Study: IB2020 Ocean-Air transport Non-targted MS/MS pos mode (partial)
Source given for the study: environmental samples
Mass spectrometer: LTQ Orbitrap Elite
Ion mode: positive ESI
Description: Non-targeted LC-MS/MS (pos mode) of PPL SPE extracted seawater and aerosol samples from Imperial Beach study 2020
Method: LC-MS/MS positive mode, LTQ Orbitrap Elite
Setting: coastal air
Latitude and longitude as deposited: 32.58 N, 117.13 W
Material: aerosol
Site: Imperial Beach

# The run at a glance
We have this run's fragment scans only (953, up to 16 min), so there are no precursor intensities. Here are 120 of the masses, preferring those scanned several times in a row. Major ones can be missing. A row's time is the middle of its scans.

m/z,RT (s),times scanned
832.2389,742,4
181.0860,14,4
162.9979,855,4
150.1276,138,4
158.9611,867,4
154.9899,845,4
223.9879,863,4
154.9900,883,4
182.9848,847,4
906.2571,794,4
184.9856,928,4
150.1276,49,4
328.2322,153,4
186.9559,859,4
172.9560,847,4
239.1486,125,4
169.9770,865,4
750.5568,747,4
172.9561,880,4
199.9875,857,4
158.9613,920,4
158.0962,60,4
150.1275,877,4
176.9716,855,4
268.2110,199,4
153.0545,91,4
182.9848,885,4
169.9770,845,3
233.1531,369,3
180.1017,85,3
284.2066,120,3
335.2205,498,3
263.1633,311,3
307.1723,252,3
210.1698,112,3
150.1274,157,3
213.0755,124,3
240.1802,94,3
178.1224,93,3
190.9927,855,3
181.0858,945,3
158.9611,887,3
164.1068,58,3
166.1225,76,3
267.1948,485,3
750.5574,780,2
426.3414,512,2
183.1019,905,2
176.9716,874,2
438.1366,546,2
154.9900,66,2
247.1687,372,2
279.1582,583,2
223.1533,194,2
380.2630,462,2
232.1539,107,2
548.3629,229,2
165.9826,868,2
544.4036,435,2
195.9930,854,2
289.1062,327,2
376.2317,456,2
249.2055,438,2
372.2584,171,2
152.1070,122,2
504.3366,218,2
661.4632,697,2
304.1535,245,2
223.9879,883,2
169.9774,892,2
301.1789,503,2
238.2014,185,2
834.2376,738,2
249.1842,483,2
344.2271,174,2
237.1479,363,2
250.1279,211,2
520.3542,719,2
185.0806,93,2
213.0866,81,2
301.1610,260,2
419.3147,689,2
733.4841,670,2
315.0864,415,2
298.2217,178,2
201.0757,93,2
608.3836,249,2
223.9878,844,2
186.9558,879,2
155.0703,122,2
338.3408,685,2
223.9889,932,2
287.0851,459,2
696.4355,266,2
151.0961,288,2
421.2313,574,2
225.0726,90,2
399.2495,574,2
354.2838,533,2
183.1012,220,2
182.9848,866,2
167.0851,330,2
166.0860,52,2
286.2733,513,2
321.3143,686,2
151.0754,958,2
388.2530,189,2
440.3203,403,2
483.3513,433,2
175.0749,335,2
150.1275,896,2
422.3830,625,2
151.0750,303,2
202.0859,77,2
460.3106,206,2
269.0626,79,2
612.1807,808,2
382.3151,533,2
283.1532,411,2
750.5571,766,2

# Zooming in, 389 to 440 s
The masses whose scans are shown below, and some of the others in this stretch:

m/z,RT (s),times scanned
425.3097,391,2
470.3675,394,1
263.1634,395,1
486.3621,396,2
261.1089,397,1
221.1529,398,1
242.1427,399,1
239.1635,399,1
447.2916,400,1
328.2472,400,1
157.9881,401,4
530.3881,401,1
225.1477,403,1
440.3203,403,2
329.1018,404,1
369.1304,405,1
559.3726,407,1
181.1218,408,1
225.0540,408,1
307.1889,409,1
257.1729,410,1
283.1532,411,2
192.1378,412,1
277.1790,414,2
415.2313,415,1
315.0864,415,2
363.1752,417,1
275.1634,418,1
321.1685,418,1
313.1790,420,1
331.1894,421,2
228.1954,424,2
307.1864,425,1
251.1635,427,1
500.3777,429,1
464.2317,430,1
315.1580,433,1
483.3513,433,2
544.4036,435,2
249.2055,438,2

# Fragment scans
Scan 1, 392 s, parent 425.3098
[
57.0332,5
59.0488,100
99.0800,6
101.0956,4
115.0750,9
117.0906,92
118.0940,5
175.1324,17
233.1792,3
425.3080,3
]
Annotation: Neutral formula C21H44O8 ([M+H]+); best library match PPG (7), SMILES CC(O)COC(C)COC(C)COC(C)COC(C)COC(C)COC(C)CO.
Peak formulas, by exact mass:
57.0332 C3H5O+
59.0488 C3H7O+
99.0800 C6H11O+
101.0956 C6H13O+
117.0906 C6H13O2+
175.1324 C9H19O3+
425.3080 precursor

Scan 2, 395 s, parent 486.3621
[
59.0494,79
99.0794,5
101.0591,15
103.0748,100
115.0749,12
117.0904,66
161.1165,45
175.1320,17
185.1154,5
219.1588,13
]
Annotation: Ion C23H52NO9+, likely [M+NH4]+ of C23H48O9; structure open. Estimated probability 0.96. Likely class: Organooxygen compounds.
Candidates for C23H48O9 [M+NH4]+, with the chance of each:
CC(O)COC(C)COC(C)COC(C)COC(C)COC(C)COC(C)COCCO (in silico): 9%
CC(CO)OCC(C)OCC(C)OCC(C)OCC(C)OCC(C)OCC(C)OCCO (in silico): 3%
none of these: 88%
Peak formulas, by exact mass:
59.0494 C3H7O+
99.0794 C6H11O+
101.0591 C5H9O2+
103.0748 C5H11O2+
115.0749 C6H11O2+
117.0904 C6H13O2+
161.1165 C8H17O3+
175.1320 C9H19O3+
219.1588 C11H23O4+

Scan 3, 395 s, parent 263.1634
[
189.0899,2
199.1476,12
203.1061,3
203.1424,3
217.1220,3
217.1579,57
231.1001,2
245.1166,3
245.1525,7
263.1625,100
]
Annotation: Ion formula C16H23O3+; adduct and structure open. Estimated probability 1.00.
Peak formulas, by exact mass:
199.1476 C15H19+
203.1061 C13H15O2+
203.1424 C14H19O+
217.1220 C14H17O2+
217.1579 C15H21O+
245.1525 C16H21O2+
263.1625 precursor

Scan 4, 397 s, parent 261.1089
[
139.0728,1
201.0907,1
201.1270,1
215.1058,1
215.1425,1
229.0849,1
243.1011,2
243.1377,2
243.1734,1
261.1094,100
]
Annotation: Tentative composition C13H18NaO4+. A better scan would help confirm this.

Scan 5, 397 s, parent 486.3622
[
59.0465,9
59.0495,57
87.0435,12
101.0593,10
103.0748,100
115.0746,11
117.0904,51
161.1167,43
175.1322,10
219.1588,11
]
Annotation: Ion C23H52NO9+, likely [M+NH4]+ of C23H48O9; structure open. Estimated probability 0.99.
Peak formulas, by exact mass:
59.0495 C3H7O+
87.0435 C4H7O2+
101.0593 C5H9O2+
103.0748 C5H11O2+
115.0746 C6H11O2+
117.0904 C6H13O2+
161.1167 C8H17O3+
175.1322 C9H19O3+
219.1588 C11H23O4+

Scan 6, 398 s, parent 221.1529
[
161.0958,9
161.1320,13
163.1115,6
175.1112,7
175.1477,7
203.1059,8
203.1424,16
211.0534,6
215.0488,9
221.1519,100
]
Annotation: Ion formula C14H21O2+; adduct and structure open. Estimated probability 1.00.
Peak formulas, by exact mass:
161.0958 C11H13O+
161.1320 C12H17+
163.1115 C11H15O+
175.1112 C12H15O+
175.1477 C13H19+
203.1424 C14H19O+
221.1519 precursor

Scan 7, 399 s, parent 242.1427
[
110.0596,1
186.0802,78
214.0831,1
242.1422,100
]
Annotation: C10H19N5S, seen as [M+H]+; assigned to Terbutryn, CCNc1nc(NC(C)(C)C)nc(SC)n1. Estimated probability 0.94. Likely class: Triazines.
Candidates for C10H19N5S [M+H]+, with the chance of each:
Terbutryn, CCNc1nc(NC(C)(C)C)nc(SC)n1: 94%
none of these: 6%
Peak formulas, by exact mass:
186.0802 C6H12N5S+ from *Nc1nc(NCC)nc(SC)n1
242.1422 precursor

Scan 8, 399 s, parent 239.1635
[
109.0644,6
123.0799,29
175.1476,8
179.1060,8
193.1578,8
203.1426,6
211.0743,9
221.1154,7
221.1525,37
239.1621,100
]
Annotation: Ion formula C14H23O3+; adduct and structure open. Estimated probability 1.00.
Peak formulas, by exact mass:
109.0644 C7H9O+
123.0799 C8H11O+
175.1476 C13H19+
179.1060 C11H15O2+
193.1578 C13H21O+
203.1426 C14H19O+
221.1525 C14H21O2+
239.1621 precursor

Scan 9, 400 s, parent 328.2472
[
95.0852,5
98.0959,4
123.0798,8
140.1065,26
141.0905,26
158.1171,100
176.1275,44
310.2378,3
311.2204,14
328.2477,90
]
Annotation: [M+H]+ of C18H33NO4; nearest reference CC(C)CC1NC(=O)CCCCCCCC(C)OC(=O)CC1O, or a close isomer.
Peak formulas, by exact mass:
123.0798 C8H11O+
140.1065 C8H14NO+
158.1171 C8H16NO2+
176.1275 C8H18NO3+
328.2477 precursor

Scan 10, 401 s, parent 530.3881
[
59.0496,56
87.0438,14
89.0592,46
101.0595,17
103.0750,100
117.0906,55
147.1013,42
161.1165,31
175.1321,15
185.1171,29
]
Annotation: Ion C25H56NO10+, likely [M+NH4]+ of C25H52O10; structure open. Estimated probability 0.94.
Candidates for C25H52O10 [M+NH4]+, with the chance of each:
CC(CO)OCC(C)OCC(C)OCC(C)OCC(C)OCC(C)OCC(C)OCCOCCO (in silico): 13%
none of these: 87%
Peak formulas, by exact mass:
59.0496 C3H7O+
87.0438 C4H7O2+
89.0592 C4H9O2+
101.0595 C5H9O2+
103.0750 C5H11O2+
117.0906 C6H13O2+
147.1013 C7H15O3+
161.1165 C8H17O3+
175.1321 C9H19O3+
185.1171 C10H17O3+

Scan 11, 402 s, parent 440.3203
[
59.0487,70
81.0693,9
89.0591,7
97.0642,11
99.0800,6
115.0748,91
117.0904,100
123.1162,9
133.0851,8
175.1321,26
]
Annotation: Ion C21H46NO8+, likely [M+NH4]+ of C21H42O8; structure open. Estimated probability 0.98. Likely class: Organooxygen compounds.
Candidates for C21H42O8 [M+NH4]+, with the chance of each:
CC(O)COC(C)COC(C)COC(C)COC(C)COC(C)COCC1CO1 (in silico): 10%
CC(=O)COC(C)COC(C)COC(C)COC(C)COC(C)COC(C)CO (in silico): 3%
none of these: 87%
Peak formulas, by exact mass:
59.0487 C3H7O+
81.0693 C6H9+
89.0591 C4H9O2+
97.0642 C6H9O+
99.0800 C6H11O+
115.0748 C6H11O2+
117.0904 C6H13O2+
123.1162 C9H15+
133.0851 C6H13O3+
175.1321 C9H19O3+

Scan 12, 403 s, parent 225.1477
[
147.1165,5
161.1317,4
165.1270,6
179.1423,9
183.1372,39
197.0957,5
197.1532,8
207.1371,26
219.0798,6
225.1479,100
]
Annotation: Ion formula C13H21O3+; adduct and structure open. Estimated probability 1.00.
Peak formulas, by exact mass:
147.1165 C11H15+
161.1317 C12H17+
165.1270 C11H17O+
179.1423 C12H19O+
183.1372 C11H19O2+
197.1532 C12H21O2+
207.1371 C13H19O2+
225.1479 precursor

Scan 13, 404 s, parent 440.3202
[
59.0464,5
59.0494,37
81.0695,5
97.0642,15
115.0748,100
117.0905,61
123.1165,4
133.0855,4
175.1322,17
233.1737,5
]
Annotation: Ion C21H46NO8+, likely [M+NH4]+ of C21H42O8; structure open. Estimated probability 0.95.
Candidates for C21H42O8 [M+NH4]+, with the chance of each:
CC(O)COC(C)COC(C)COC(C)COC(C)COC(C)COCC1CO1 (in silico): 13%
none of these: 87%
Peak formulas, by exact mass:
59.0494 C3H7O+
81.0695 C6H9+
97.0642 C6H9O+
115.0748 C6H11O2+
117.0905 C6H13O2+
175.1322 C9H19O3+
233.1737 C12H25O4+

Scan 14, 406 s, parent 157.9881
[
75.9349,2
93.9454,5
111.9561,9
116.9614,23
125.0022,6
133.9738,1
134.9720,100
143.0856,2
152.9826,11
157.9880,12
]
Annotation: Likely inorganic or metal-containing ion. Estimated probability 0.80.

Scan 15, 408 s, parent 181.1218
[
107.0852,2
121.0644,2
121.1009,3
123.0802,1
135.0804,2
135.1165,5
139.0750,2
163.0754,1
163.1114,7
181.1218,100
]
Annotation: Level 3: C11H16O2 | [M+H]+ | Dihydroactinidiolide or isomer | CC1(C)CCCC2(C)OC(=O)C=C12. (Benzofurans).
Peak formulas, by exact mass:
107.0852 C8H11+
121.1009 C9H13+
123.0802 C8H11O+
135.1165 C10H15+
139.0750 C8H11O2+
163.1114 C11H15O+
181.1218 precursor

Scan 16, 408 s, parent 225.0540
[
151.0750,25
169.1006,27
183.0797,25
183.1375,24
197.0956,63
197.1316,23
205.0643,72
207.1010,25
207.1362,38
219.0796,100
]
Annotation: Small ions: 151.0750 C9H11O2+. No formula scored well. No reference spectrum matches.

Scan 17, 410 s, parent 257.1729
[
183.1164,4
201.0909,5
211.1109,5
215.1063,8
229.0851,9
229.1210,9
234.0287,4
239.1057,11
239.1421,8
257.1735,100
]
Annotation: No formula scored well. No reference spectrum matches.

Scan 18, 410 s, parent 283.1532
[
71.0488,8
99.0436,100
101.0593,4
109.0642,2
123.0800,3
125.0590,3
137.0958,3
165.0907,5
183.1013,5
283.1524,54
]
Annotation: Ion formula C15H23O5+; adduct and structure open. Estimated probability 1.00.
Candidates for C15H22O5 [M+H]+, with the chance of each:
artemisinin, CC1CCC2C(C)C(=O)OC3OC4(C)CCC1C32OO4: 8%
2,5,8,11,14-Pentadecanepentone, CC(=O)CCC(=O)CCC(=O)CCC(=O)CCC(C)=O: 5%
none of these: 87%
Peak formulas, by exact mass:
71.0488 C4H7O+
99.0436 C5H7O2+
165.0907 C10H13O2+
183.1013 C10H15O3+
283.1524 precursor

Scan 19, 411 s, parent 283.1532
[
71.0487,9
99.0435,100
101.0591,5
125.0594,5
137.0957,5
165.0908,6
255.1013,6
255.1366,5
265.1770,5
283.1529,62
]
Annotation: Ion formula C15H23O5+; adduct and structure open. Estimated probability 1.00.
Candidates for C15H22O5 [M+H]+, with the chance of each:
artemisinin, CC1CCC2C(C)C(=O)OC3OC4(C)CCC1C32OO4: 8%
2,5,8,11,14-Pentadecanepentone, CC(=O)CCC(=O)CCC(=O)CCC(=O)CCC(C)=O: 5%
none of these: 87%
Peak formulas, by exact mass:
71.0487 C4H7O+
99.0435 C5H7O2+
101.0591 C5H9O2+
125.0594 C7H9O2+
137.0957 C9H13O+
165.0908 C10H13O2+
283.1529 precursor

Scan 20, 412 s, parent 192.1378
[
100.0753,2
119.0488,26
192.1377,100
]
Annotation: Ion formula C12H18NO+; adduct and structure open. Estimated probability 1.00. Likely class: Benzene and substituted derivatives.
Peak formulas, by exact mass:
100.0753 C5H10NO+
119.0488 C8H7O+
192.1377 precursor

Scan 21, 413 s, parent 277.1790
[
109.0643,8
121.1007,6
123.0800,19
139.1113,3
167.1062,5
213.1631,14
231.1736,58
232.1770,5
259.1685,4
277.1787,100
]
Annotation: [M+H]+ of C17H24O3; best candidate, uncertain: 13-Keto-8(14)-Podocarpen-18-oic acid, CC1(C(=O)O)CCCC2(C)C3CCC(=O)C=C3CCC12. Estimated probability 0.60.
Candidates for C17H24O3 [M+H]+, with the chance of each:
13-Keto-8(14)-Podocarpen-18-oic acid, CC1(C(=O)O)CCCC2(C)C3CCC(=O)C=C3CCC12: 60%
CC1(C(=O)O)CCC2C(CCC3=CC(=O)CCC32C)C1: 4%
CC(C)=C1CC(C)(C(=O)O)C23CCCC12CC(=O)CC3: 3%
none of these: 33%
Peak formulas, by exact mass:
109.0643 C7H9O+
121.1007 C9H13+
123.0800 C8H11O+
139.1113 C9H15O+
167.1062 C10H15O2+
213.1631 C16H21+
231.1736 C16H23O+
259.1685 C17H23O2+
277.1787 precursor

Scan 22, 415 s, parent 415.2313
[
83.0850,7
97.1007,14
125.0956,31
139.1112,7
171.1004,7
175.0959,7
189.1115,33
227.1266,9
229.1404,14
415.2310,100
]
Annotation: Ion formula C21H35O8+; adduct and structure open. Estimated probability 0.96.
Peak formulas, by exact mass:
83.0850 C6H11+
97.1007 C7H13+
125.0956 C8H13O+
139.1112 C9H15O+
171.1004 C9H15O3+
175.0959 C8H15O4+
189.1115 C9H17O4+
227.1266 C12H19O4+
415.2310 precursor

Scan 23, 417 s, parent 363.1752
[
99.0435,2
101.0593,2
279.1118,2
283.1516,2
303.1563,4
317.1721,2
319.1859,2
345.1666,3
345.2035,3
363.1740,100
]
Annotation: Neutral losses: CO2 to 319.1859. Small ions: 101.0593 C5H9O2+, 99.0435 C5H7O2+. No formula scored well. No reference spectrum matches.

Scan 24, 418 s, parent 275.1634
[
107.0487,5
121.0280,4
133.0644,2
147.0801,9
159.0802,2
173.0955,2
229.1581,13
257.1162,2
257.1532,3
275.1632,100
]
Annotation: Ion formula C17H23O3+; adduct and structure open. Estimated probability 1.00.
Peak formulas, by exact mass:
107.0487 C7H7O+
121.0280 C7H5O2+
133.0644 C9H9O+
147.0801 C10H11O+
159.0802 C11H11O+
173.0955 C12H13O+
229.1581 C16H21O+
257.1532 C17H21O2+
275.1632 precursor

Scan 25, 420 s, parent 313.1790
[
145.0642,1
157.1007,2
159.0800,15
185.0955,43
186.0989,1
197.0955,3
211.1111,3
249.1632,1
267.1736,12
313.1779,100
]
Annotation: Ion formula C20H25O3+; adduct and structure open. Estimated probability 1.00. Likely class: Prenol lipids.
Peak formulas, by exact mass:
159.0800 C11H11O+
185.0955 C13H13O+
197.0955 C14H13O+
211.1111 C15H15O+
267.1736 C19H23O+
313.1779 precursor

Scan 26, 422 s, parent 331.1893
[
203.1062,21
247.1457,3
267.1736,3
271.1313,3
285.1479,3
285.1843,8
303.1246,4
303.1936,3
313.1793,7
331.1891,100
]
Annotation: Ion C20H27O4+, likely [M+H]+ of C20H26O4; structure open. Estimated probability 0.76.
Peak formulas, by exact mass:
203.1062 C13H15O2+
267.1736 C19H23O+
271.1313 C17H19O3+
285.1479 C18H21O3+
285.1843 C19H25O2+
303.1936 C19H27O3+
313.1793 C20H25O3+
331.1891 precursor

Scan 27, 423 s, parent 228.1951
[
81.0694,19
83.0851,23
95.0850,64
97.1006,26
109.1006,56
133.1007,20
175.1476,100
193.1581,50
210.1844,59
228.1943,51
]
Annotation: Ion formula C13H26NO2+; adduct and structure open. Estimated probability 1.00. Likely class: Fatty Acyls.
Peak formulas, by exact mass:
81.0694 C6H9+
83.0851 C6H11+
95.0850 C7H11+
97.1006 C7H13+
109.1006 C8H13+
133.1007 C10H13+
175.1476 C13H19+
193.1581 C13H21O+
210.1844 C13H24NO+
228.1943 precursor

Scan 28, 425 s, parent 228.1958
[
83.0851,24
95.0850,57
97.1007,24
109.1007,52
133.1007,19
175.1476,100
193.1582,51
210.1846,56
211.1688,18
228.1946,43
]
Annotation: Ion formula C13H26NO2+; adduct and structure open. Estimated probability 1.00. Likely class: Fatty Acyls.
Peak formulas, by exact mass:
83.0851 C6H11+
95.0850 C7H11+
97.1007 C7H13+
109.1007 C8H13+
133.1007 C10H13+
175.1476 C13H19+
193.1582 C13H21O+
210.1846 C13H24NO+
211.1688 C13H23O2+
228.1946 precursor

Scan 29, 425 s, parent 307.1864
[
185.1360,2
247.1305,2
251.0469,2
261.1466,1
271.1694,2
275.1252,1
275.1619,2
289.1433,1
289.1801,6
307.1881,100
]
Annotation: No formula scored well. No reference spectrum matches.

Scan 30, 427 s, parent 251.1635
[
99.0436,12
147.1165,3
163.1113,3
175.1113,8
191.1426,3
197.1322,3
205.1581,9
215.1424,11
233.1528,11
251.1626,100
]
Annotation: Ion C15H23O3+, likely [M+H]+ of C15H22O3; structure open. Estimated probability 0.89.
Peak formulas, by exact mass:
99.0436 C5H7O2+
147.1165 C11H15+
163.1113 C11H15O+
175.1113 C12H15O+
191.1426 C13H19O+
197.1322 C15H17+
205.1581 C14H21O+
215.1424 C15H19O+
233.1528 C15H21O2+
251.1626 precursor

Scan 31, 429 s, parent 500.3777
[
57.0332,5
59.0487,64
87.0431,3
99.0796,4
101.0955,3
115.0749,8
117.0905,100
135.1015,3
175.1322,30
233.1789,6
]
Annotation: [M+NH4]+ of C24H50O9, probably PPG (8), CC(O)COC(C)COC(C)COC(C)COC(C)COC(C)COC(C)COC(C)CO. Estimated probability 0.71. Likely class: Organooxygen compounds.
Candidates for C24H50O9 [M+NH4]+, with the chance of each:
PPG (8), CC(O)COC(C)COC(C)COC(C)COC(C)COC(C)COC(C)COC(C)CO: 71%
CC(O)COC(C)COC(C)COC(C)COCC(C)OCC(C)OCC(C)OCC(C)O: 6%
none of these: 23%
Peak formulas, by exact mass:
57.0332 C3H5O+
59.0487 C3H7O+
115.0749 C6H11O2+
117.0905 C6H13O2+
175.1322 C9H19O3+

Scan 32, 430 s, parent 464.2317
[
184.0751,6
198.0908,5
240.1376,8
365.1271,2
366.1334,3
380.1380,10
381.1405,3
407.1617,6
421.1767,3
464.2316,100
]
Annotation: Tentative formulas, best first: C30H30N3O2+ 0.51. Top candidate: [M+H]+ of C30H29N3O2. If C30H30N3O2+: fragment formulas: 380.1380 C24H18N3O2+, 365.1271 C24H17N2O2+, 240.1376 C16H18NO+, 198.0908 C13H12NO+, 184.0751 C12H10NO+. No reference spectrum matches.

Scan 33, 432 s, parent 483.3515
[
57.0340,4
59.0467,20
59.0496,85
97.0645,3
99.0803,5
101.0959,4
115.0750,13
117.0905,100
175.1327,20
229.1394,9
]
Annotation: Comes out with scan 31, and together they fit one molecule, C24H50O9, as [M+NH4]+ there and [M+H]+ here. [M+H]+ of C24H50O9; best candidate, uncertain: PPG (8), CC(O)COC(C)COC(C)COC(C)COC(C)COC(C)COC(C)COC(C)CO. Estimated probability 0.67. Likely class: Organooxygen compounds.
Candidates for C24H50O9 [M+H]+, with the chance of each:
PPG (8), CC(O)COC(C)COC(C)COC(C)COC(C)COC(C)COC(C)COC(C)CO: 67%
none of these: 33%
Peak formulas, by exact mass:
57.0340 C3H5O+
59.0496 C3H7O+
99.0803 C6H11O+
101.0959 C6H13O+
115.0750 C6H11O2+
117.0905 C6H13O2+
175.1327 C9H19O3+

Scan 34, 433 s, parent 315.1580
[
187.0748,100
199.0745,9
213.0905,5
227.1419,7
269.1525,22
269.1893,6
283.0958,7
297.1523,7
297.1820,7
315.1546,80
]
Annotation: Neutral losses: CH2O2 to 269.1525. Tentative formulas, best first: C19H23O4+ 0.89. Top candidate: [M+H]+ of C19H22O4. If C19H23O4+: fragment formulas: 269.1525 C18H21O2+, 227.1419 C16H19O+, 213.0905 C14H13O2+, 199.0745 C13H11O2+, 187.0748 C12H11O2+. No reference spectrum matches.

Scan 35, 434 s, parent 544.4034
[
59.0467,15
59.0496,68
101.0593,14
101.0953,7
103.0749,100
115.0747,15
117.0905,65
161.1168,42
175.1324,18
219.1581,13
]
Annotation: Ion C26H58NO10+, likely [M+NH4]+ of C26H54O10; structure open. Estimated probability 0.99. Likely class: Organooxygen compounds.
Peak formulas, by exact mass:
59.0496 C3H7O+
101.0593 C5H9O2+
101.0953 C6H13O+
103.0749 C5H11O2+
115.0747 C6H11O2+
117.0905 C6H13O2+
161.1168 C8H17O3+
175.1324 C9H19O3+
219.1581 C11H23O4+

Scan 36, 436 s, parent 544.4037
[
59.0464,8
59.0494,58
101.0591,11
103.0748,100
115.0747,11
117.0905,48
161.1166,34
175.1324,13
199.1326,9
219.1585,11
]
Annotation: Ion C26H58NO10+, likely [M+NH4]+ of C26H54O10; structure open. Estimated probability 0.98. Likely class: Organooxygen compounds.
Peak formulas, by exact mass:
59.0494 C3H7O+
101.0591 C5H9O2+
103.0748 C5H11O2+
115.0747 C6H11O2+
117.0905 C6H13O2+
161.1166 C8H17O3+
175.1324 C9H19O3+
199.1326 C11H19O3+
219.1585 C11H23O4+

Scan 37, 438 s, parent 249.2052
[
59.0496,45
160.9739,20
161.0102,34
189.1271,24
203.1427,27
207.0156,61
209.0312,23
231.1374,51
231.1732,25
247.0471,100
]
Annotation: Tentative composition C13H29O4+. This spectrum alone may not be enough to confirm it.

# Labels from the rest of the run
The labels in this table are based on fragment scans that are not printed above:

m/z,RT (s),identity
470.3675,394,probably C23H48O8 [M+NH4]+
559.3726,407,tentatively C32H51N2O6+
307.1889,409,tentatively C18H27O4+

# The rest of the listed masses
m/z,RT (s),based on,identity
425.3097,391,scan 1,"putatively PPG (7), C21H44O8 [M+H]+, usually a lab contaminant"
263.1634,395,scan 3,C16H23O3+
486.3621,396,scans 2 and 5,probably C23H48O9 [M+NH4]+
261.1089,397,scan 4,tentatively C13H18NaO4+
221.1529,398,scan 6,C14H21O2+
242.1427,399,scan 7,"Terbutryn, C10H19N5S [M+H]+"
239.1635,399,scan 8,C14H23O3+
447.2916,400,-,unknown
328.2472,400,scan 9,"tentatively CC(C)CC1NC(=O)CCCCCCCC(C)OC(=O)CC1O or an isomer, C18H33NO4 [M+H]+"
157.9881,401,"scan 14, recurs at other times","probably an inorganic or metal-containing ion (perhaps background, or a peak's tail)"
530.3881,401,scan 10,probably C25H52O10 [M+NH4]+
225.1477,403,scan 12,C13H21O3+
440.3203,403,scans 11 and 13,probably C21H42O8 [M+NH4]+
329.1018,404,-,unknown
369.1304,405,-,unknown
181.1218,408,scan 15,"tentatively Dihydroactinidiolide or an isomer, C11H16O2 [M+H]+"
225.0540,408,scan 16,unknown
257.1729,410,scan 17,unknown
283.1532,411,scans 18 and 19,C15H23O5+
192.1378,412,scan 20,C12H18NO+
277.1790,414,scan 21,"tentatively 13-Keto-8(14)-Podocarpen-18-oic acid, C17H24O3 [M+H]+"
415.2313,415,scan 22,C21H35O8+
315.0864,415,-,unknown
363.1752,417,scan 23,unknown
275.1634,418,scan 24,C17H23O3+
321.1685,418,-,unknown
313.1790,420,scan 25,C20H25O3+
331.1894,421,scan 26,probably C20H26O4 [M+H]+
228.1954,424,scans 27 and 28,C13H26NO2+
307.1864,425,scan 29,unknown
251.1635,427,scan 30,probably C15H22O3 [M+H]+
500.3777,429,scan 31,"likely PPG (8), C24H50O9 [M+NH4]+, usually a lab contaminant"
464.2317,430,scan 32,unknown
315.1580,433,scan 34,unknown
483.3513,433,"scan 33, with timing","probably [M+H]+ of the molecule that gives 500.3777 (likely PPG (8)), usually a lab contaminant"
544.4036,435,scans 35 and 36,probably C26H54O10 [M+NH4]+
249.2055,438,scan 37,tentatively C13H29O4+

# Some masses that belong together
- At 429 s, 2 masses probably come from one molecule, likely PPG (8) (C24H50O9), usually a lab contaminant: 500.3777 [M+NH4]+ and 483.3513 [M+H]+.